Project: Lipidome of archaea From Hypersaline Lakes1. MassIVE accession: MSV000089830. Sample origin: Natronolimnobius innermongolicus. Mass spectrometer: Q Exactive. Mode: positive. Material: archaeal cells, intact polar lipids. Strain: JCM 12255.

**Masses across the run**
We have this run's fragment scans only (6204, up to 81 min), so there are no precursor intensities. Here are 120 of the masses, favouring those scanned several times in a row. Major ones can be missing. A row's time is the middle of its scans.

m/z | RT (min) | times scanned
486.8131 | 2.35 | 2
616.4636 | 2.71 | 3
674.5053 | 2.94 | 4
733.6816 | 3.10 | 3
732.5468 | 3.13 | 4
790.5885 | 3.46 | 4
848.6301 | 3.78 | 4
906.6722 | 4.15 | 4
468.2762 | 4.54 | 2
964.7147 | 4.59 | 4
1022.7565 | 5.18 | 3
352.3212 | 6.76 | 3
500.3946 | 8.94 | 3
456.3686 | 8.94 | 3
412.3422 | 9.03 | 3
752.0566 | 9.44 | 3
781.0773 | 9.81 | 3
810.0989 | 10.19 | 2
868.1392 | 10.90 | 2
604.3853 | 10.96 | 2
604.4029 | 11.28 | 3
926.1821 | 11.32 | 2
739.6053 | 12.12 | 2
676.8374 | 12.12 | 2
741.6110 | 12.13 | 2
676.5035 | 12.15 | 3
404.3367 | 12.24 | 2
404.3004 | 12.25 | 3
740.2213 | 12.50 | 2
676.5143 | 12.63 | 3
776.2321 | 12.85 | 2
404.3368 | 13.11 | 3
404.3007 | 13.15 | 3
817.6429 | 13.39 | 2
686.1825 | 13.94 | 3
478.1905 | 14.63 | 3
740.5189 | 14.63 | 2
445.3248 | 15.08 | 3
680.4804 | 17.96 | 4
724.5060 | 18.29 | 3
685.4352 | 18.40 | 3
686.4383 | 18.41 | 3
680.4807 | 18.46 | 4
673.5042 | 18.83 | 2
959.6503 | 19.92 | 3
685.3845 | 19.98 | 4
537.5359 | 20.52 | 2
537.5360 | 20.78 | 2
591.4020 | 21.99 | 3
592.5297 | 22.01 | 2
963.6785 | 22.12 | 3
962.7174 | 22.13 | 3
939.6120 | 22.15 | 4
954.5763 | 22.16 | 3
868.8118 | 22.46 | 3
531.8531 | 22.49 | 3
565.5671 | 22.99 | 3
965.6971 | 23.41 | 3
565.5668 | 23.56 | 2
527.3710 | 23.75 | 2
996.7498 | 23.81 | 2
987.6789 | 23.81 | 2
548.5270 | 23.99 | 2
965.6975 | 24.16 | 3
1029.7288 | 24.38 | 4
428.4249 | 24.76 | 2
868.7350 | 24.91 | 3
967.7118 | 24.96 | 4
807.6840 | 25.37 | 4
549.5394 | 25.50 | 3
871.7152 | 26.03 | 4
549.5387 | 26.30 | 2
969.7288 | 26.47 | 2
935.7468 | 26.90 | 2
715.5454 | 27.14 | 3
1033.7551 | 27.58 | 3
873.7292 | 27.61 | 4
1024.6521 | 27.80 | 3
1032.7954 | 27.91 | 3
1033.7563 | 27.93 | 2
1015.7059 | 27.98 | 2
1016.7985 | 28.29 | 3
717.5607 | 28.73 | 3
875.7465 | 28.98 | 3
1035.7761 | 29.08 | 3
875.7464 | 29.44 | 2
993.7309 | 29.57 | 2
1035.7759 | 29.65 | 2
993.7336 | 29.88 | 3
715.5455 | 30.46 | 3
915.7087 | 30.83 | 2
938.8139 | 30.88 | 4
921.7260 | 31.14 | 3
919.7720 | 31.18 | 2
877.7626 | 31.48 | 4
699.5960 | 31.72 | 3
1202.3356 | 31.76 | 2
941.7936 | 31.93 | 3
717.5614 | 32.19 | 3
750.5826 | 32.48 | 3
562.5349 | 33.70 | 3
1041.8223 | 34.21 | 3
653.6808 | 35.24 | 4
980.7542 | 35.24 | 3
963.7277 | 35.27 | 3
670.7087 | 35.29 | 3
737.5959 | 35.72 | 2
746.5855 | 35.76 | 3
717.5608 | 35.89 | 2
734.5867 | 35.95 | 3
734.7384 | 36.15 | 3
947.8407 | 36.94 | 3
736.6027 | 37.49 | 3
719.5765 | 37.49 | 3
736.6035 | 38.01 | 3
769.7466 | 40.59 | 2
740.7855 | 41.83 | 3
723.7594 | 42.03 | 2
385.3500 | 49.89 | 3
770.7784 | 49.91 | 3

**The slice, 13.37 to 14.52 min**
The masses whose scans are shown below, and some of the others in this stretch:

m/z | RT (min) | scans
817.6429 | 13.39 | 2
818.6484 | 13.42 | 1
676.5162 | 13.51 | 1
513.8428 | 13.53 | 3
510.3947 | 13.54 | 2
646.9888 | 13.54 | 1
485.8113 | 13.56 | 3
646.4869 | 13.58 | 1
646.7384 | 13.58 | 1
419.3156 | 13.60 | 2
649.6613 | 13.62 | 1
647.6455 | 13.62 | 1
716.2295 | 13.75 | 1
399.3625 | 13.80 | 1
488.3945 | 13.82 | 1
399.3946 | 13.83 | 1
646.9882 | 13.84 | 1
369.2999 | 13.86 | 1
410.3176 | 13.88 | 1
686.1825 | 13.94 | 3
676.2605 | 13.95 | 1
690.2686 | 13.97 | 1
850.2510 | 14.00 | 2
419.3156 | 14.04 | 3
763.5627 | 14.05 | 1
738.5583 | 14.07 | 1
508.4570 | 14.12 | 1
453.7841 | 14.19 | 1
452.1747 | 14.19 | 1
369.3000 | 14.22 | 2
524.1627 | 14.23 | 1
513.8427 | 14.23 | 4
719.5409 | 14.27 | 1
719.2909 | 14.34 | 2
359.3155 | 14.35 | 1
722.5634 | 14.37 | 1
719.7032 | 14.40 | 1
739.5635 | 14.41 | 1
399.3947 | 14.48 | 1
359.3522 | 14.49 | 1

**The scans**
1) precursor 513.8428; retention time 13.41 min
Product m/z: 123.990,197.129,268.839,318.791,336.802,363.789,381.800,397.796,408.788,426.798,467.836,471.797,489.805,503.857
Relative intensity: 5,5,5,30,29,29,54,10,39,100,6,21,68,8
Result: Likely inorganic or metal-containing ion.

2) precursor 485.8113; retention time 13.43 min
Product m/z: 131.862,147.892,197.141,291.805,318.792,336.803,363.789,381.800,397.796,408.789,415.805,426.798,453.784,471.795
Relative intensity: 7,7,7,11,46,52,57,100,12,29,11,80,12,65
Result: Likely inorganic or metal-containing ion.

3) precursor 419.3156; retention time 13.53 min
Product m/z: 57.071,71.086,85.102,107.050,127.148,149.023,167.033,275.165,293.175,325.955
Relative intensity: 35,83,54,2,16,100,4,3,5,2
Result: Bis(3,5,5-trimethylhexyl) phthalate, C26H42O4, [M+H]+, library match (level 2). SMILES CC(CCOC(=O)c1ccccc1C(=O)OCCC(C)CC(C)(C)C)CC(C)(C)C Could also be Maxacalcitol (C=C1C(=CC=C2CCCC3(C)C2CCC3C(C)OCCC(C)(C)O)CC(O)CC1O).
Assigned peaks:
  m/z 275.165 C17H23O3+
  m/z 149.023 C8H5O3+
  m/z 127.148 C9H19+
  m/z 85.102 C6H13+
  m/z 71.086 C5H11+
  m/z 57.071 C4H9+

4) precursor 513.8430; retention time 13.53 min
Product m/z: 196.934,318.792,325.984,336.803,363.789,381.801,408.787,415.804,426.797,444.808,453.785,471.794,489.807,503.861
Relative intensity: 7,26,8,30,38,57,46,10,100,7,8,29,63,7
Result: Likely inorganic or metal-containing ion.

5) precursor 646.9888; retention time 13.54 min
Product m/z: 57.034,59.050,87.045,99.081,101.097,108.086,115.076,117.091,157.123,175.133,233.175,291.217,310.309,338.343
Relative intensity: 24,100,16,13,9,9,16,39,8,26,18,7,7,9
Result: Fragments with one fitting formula: 157.123 C9H17O2+, 117.091 C6H13O2+, 115.076 C6H11O2+, 101.097 C6H13O+, 99.081 C6H11O+, 87.045 C4H7O2+, 57.034 C3H5O+. No confident formula. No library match.

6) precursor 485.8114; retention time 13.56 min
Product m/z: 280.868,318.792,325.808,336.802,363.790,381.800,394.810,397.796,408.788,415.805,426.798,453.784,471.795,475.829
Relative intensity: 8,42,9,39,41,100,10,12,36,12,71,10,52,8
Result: Likely inorganic or metal-containing ion.

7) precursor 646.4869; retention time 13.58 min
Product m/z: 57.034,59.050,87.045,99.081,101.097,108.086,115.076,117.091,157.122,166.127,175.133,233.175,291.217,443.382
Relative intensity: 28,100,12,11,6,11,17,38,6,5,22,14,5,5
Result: Fragments with one fitting formula: 117.091 C6H13O2+, 115.076 C6H11O2+, 101.097 C6H13O+, 99.081 C6H11O+, 87.045 C4H7O2+. No confident formula. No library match.

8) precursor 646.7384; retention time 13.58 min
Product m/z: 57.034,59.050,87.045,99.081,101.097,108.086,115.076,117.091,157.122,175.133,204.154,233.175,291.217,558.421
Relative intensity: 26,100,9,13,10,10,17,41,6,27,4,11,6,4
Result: Fragments with one fitting formula: 117.091 C6H13O2+, 115.076 C6H11O2+, 101.097 C6H13O+, 99.081 C6H11O+, 87.045 C4H7O2+, 57.034 C3H5O+. No confident formula. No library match.

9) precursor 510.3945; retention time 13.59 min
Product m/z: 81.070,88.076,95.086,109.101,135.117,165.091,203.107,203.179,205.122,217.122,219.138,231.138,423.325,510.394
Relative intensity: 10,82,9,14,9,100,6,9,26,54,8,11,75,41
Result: [M+H]+ of C33H51NO3; a weak lead is CC(C)=CCCC(C)=CCCC(C)=CCCC1(C)CCc2c(CN3CCOCC3)c(O)c(C)c(C)c2O1 or something close to it.
Possible structures for C33H51NO3 [M+H]+ (probability):
  CC(C)=CCCC(C)=CCCC(C)=CCCC1(C)CCc2c(CN3CCOCC3)c(O)c(C)c(C)c2O1 (0.35)
  CC(C)=CCCC(C)=CCCC(C)=CCCC1(C)CCc2c3c(c(C)c(C)c2O1)OCN(CCCO)C3 (0.08)
  CC(=CCCC(C)=CCCC1(C)CCc2c(C)c(O)c(C)c(C)c2O1)CCC=C(C)CN1CCOCC1 (in silico) (0.03)
  none of these (0.54)
Assigned peaks:
  m/z 510.394 C33H52NO3+ (precursor)
  m/z 231.138 C15H19O2+
  m/z 219.138 C14H19O2+
  m/z 205.122 C13H17O2+
  m/z 165.091 C10H13O2+
  m/z 135.117 C10H15+
  m/z 109.101 C8H13+
  m/z 95.086 C7H11+
  m/z 88.076 C4H10NO+
  m/z 81.070 C6H9+

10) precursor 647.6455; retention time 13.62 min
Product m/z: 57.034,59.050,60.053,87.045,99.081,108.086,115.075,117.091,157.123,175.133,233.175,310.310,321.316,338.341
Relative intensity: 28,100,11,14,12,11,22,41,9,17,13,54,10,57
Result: Fragments with one fitting formula: 117.091 C6H13O2+, 99.081 C6H11O+, 87.045 C4H7O2+, 59.050 C3H7O+, 57.034 C3H5O+. No confident formula. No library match.

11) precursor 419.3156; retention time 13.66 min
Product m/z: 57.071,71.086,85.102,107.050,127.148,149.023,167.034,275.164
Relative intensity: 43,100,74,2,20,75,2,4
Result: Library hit: Bis(3,5,5-trimethylhexyl) phthalate; C26H42O4; [M+H]+; CC(CCOC(=O)c1ccccc1C(=O)OCCC(C)CC(C)(C)C)CC(C)(C)C. Ambiguous: Diisononyl phthalate (CC(C)CCCCCCOC(=O)c1ccccc1C(=O)OCCCCCCC(C)C) fits too.
Assigned peaks:
  m/z 167.034 C8H7O4+
  m/z 149.023 C8H5O3+
  m/z 127.148 C9H19+
  m/z 85.102 C6H13+
  m/z 71.086 C5H11+
  m/z 57.071 C4H9+

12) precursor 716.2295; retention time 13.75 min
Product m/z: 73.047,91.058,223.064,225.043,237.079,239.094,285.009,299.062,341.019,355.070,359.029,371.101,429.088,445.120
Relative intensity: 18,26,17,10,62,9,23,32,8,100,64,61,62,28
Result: Likely siloxane background ion.

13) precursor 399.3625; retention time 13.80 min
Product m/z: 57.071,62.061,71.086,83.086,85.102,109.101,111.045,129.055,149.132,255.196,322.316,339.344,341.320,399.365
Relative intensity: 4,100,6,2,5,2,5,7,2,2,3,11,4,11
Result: Ion formula probably C28H47O+. This scan alone may not settle the call. Some main peaks are unassigned, so the spectrum may be mixed.

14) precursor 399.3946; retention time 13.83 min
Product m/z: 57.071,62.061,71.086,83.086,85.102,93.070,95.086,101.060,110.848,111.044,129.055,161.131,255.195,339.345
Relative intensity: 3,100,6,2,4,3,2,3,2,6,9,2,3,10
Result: Fragments with one fitting formula: 111.044 C6H7O2+, 71.086 C5H11+. No confident formula. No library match.

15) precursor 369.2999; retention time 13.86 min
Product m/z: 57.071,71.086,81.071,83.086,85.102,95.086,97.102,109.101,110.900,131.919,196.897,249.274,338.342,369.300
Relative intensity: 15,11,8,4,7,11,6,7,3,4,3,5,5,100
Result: The ion is C22H41O4+.
Possible structures for C22H40O4 [M+H]+ (probability):
  [(3S)-2-oxooxolan-3-yl] octadecanoate, CCCCCCCCCCCCCCCCCC(=O)OC1CCOC1=O (0.10)
  none of these (0.90)
Assigned peaks:
  m/z 369.300 C22H41O4+ (precursor)
  m/z 109.101 C8H13+
  m/z 97.102 C7H13+
  m/z 95.086 C7H11+
  m/z 85.102 C6H13+
  m/z 83.086 C6H11+
  m/z 81.071 C6H9+
  m/z 71.086 C5H11+
  m/z 57.071 C4H9+

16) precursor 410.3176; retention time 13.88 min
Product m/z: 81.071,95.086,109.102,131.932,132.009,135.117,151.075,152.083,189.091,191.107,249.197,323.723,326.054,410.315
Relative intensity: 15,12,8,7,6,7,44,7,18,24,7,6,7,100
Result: Fragments with one fitting formula: 109.102 C8H13+, 95.086 C7H11+, 81.071 C6H9+. Tentative formulas, best first: C26H40N3O+, score 0.11. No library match.

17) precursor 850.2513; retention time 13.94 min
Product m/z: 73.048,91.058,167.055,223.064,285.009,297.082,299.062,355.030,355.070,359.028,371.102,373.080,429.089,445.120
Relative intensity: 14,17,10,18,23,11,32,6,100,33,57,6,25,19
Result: Likely siloxane background ion.

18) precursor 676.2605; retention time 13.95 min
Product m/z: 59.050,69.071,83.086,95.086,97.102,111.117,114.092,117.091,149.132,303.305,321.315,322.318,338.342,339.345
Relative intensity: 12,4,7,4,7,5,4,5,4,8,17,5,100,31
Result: Fragments with one fitting formula: 111.117 C8H15+, 97.102 C7H13+, 83.086 C6H11+. No confident formula. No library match.

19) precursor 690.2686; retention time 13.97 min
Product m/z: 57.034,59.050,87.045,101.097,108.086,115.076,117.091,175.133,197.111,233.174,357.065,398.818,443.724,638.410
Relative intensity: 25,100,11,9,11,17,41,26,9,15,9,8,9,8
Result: Fragments with one fitting formula: 117.091 C6H13O2+, 115.076 C6H11O2+, 101.097 C6H13O+, 87.045 C4H7O2+, 59.050 C3H7O+. No confident formula. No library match.

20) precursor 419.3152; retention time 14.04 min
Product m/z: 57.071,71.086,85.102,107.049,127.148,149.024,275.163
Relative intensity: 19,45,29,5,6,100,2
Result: Tentative formulas, best first: C26H43O4+, score 0.75. The first would be C26H42O4 as [M+H]+. Under C26H43O4+: peaks explained: 149.024 C8H5O3+, 127.148 C9H19+, 107.049 C7H7O+, 85.102 C6H13+, 71.086 C5H11+, 57.071 C4H9+. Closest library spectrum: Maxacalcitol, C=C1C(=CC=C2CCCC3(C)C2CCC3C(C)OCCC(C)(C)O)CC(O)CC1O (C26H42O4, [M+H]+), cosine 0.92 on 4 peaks; too weak to name it. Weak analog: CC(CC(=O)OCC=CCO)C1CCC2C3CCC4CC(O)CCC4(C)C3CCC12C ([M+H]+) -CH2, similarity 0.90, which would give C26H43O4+.

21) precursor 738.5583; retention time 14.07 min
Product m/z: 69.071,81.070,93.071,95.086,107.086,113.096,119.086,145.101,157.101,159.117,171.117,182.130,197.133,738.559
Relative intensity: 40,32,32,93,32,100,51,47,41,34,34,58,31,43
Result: Fragments with one fitting formula: 159.117 C12H15+, 119.086 C9H11+, 113.096 C7H13O+, 107.086 C8H11+, 95.086 C7H11+, 93.071 C7H9+, 81.070 C6H9+, 69.071 C5H9+. No confident formula. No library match.

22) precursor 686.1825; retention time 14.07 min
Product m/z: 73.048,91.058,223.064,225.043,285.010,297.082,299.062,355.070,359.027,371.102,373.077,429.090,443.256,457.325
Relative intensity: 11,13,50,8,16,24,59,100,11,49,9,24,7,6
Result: Likely siloxane background ion.

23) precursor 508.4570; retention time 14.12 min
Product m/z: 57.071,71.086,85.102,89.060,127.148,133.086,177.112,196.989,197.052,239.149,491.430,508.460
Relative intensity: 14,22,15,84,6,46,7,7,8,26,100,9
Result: The ion is C28H62NO6+. Likely class: Organooxygen compounds.
Assigned peaks:
  m/z 508.460 C28H62NO6+ (precursor)
  m/z 85.102 C6H13+
  m/z 71.086 C5H11+
  m/z 57.071 C4H9+

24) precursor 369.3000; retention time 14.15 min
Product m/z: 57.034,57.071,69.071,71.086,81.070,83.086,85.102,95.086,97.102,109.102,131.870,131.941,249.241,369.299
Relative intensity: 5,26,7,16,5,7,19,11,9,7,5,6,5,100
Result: Fragments with one fitting formula: 109.102 C8H13+, 97.102 C7H13+, 95.086 C7H11+, 85.102 C6H13+, 83.086 C6H11+, 81.070 C6H9+, 71.086 C5H11+, 69.071 C5H9+, 57.071 C4H9+. No confident formula. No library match.

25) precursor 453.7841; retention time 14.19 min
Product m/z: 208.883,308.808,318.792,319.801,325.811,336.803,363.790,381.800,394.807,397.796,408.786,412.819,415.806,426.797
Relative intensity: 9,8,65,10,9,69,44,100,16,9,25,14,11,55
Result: Likely inorganic or metal-containing ion.

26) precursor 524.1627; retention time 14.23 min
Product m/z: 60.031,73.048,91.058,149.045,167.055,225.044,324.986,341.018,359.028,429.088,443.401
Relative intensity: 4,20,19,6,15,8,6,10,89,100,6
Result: Likely siloxane background ion.

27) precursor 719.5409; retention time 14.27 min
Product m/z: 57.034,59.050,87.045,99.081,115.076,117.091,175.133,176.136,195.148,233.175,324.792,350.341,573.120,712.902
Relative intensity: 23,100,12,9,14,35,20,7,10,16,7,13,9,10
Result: Fragments with one fitting formula: 115.076 C6H11O2+, 99.081 C6H11O+, 87.045 C4H7O2+. No confident formula. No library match.

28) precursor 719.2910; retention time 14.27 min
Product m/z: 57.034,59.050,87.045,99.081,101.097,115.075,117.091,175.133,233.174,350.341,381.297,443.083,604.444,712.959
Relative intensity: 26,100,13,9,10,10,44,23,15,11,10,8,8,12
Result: Fragments with one fitting formula: 117.091 C6H13O2+, 115.075 C6H11O2+, 101.097 C6H13O+, 99.081 C6H11O+, 87.045 C4H7O2+. No confident formula. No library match.

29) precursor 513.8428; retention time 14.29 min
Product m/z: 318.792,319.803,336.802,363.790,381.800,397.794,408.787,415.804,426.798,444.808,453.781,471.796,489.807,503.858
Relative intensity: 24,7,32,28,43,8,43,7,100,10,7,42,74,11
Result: Likely inorganic or metal-containing ion.

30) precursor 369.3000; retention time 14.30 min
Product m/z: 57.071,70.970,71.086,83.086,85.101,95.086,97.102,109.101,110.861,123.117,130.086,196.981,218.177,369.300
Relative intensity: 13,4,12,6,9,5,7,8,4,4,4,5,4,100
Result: The ion is C22H41O4+.
Possible structures for C22H40O4 [M+H]+ (probability):
  [(3S)-2-oxooxolan-3-yl] octadecanoate, CCCCCCCCCCCCCCCCCC(=O)OC1CCOC1=O (0.10)
  none of these (0.90)
Assigned peaks:
  m/z 369.300 C22H41O4+ (precursor)
  m/z 123.117 C9H15+
  m/z 109.101 C8H13+
  m/z 97.102 C7H13+
  m/z 95.086 C7H11+
  m/z 85.101 C6H13+
  m/z 83.086 C6H11+
  m/z 71.086 C5H11+
  m/z 57.071 C4H9+

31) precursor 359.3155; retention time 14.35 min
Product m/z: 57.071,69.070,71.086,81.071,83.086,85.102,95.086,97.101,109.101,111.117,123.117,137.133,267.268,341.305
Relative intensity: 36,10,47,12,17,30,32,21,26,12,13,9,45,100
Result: Likely the lipid MG 18:0 (C21H42O4, [M+H]+).
Assigned peaks:
  m/z 137.133 C10H17+
  m/z 123.117 C9H15+
  m/z 111.117 C8H15+
  m/z 109.101 C8H13+
  m/z 97.101 C7H13+
  m/z 95.086 C7H11+
  m/z 85.102 C6H13+
  m/z 83.086 C6H11+
  m/z 81.071 C6H9+
  m/z 71.086 C5H11+
  m/z 69.070 C5H9+
  m/z 57.071 C4H9+

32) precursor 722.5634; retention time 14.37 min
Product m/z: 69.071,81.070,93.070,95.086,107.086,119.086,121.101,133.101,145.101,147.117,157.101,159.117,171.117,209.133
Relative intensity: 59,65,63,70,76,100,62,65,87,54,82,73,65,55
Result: Fragments with one fitting formula: 133.101 C10H13+, 121.101 C9H13+, 119.086 C9H11+, 107.086 C8H11+, 95.086 C7H11+, 93.070 C7H9+, 81.070 C6H9+, 69.071 C5H9+. No confident formula. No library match.

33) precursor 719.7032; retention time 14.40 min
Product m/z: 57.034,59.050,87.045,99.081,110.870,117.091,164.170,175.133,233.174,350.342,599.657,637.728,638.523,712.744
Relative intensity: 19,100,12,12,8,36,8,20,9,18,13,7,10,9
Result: Fragments with one fitting formula: 117.091 C6H13O2+, 99.081 C6H11O+, 87.045 C4H7O2+. No confident formula. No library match.

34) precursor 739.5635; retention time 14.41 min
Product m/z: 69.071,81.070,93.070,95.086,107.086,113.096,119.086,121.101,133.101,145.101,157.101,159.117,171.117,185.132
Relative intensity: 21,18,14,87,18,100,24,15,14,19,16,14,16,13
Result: Fragments with one fitting formula: 157.101 C12H13+, 121.101 C9H13+, 119.086 C9H11+, 113.096 C7H13O+, 107.086 C8H11+, 95.086 C7H11+, 93.070 C7H9+, 81.070 C6H9+, 69.071 C5H9+. No confident formula. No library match.

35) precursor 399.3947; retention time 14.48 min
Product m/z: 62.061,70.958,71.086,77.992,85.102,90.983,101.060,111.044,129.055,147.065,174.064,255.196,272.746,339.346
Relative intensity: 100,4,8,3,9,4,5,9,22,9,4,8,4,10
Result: Fragments with one fitting formula: 129.055 C6H9O3+, 111.044 C6H7O2+, 85.102 C6H13+, 71.086 C5H11+. No confident formula. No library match.

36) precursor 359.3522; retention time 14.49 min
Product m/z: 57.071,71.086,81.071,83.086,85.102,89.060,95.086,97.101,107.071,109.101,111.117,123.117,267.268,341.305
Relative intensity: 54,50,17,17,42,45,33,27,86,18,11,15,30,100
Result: Ion formula probably C22H47O3+.
Assigned peaks:
  m/z 123.117 C9H15+
  m/z 111.117 C8H15+
  m/z 109.101 C8H13+
  m/z 107.071 C4H11O3+
  m/z 97.101 C7H13+
  m/z 95.086 C7H11+
  m/z 85.102 C6H13+
  m/z 83.086 C6H11+
  m/z 81.071 C6H9+
  m/z 71.086 C5H11+
  m/z 57.071 C4H9+

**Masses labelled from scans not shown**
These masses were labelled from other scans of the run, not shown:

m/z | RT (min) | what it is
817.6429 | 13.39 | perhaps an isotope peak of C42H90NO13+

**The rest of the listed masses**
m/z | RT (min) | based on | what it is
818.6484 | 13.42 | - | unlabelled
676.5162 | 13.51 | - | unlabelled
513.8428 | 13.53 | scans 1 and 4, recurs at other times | probably an inorganic or metal-containing ion (perhaps background, or a peak's tail)
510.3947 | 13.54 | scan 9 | tentatively CC(C)=CCCC(C)=CCCC(C)=CCCC1(C)CCc2c(CN3CCOCC3)c(O)c(C)c(C)c2O1 or an isomer, C33H51NO3 [M+H]+
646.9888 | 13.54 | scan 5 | unlabelled
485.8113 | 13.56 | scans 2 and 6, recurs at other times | probably an inorganic or metal-containing ion (perhaps background, or a peak's tail)
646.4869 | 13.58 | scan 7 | unlabelled
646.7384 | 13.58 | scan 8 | unlabelled
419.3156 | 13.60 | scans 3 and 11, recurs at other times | putatively Bis(3,5,5-trimethylhexyl) phthalate or an isomer, C26H42O4 [M+H]+, usually a lab contaminant (perhaps background, or a peak's tail)
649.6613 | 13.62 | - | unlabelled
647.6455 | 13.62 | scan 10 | unlabelled
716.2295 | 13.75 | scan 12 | probably a siloxane background ion
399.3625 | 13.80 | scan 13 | tentatively C28H47O+ (the spectrum may be mixed)
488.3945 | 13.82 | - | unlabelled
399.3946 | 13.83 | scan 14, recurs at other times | unlabelled (perhaps background, or a peak's tail)
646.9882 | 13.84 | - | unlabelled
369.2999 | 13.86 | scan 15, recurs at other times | C22H41O4+ (perhaps background, or a peak's tail)
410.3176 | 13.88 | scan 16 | unlabelled
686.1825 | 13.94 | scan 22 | probably a siloxane background ion
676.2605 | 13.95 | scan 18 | unlabelled
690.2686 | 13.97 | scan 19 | unlabelled
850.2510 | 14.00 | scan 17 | probably a siloxane background ion
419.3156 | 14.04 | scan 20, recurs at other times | unlabelled (perhaps background, or a peak's tail)
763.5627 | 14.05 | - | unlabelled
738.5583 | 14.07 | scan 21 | unlabelled
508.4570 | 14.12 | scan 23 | C28H62NO6+
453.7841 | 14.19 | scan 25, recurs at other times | probably an inorganic or metal-containing ion (perhaps background, or a peak's tail)
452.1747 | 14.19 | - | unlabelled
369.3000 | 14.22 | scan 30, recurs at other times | C22H41O4+ (perhaps background, or a peak's tail)
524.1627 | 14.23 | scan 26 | probably a siloxane background ion
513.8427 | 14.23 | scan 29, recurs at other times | probably an inorganic or metal-containing ion (perhaps background, or a peak's tail)
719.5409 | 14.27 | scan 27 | unlabelled
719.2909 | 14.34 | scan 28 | unlabelled
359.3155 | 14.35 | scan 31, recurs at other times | likely MG 18:0, C21H42O4 [M+H]+ (perhaps background, or a peak's tail)
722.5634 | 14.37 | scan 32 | unlabelled
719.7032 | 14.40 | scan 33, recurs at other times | unlabelled (perhaps background, or a peak's tail)
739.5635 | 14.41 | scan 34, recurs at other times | unlabelled (perhaps background, or a peak's tail)
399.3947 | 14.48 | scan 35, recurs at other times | unlabelled (perhaps background, or a peak's tail)
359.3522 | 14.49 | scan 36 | tentatively C22H47O3+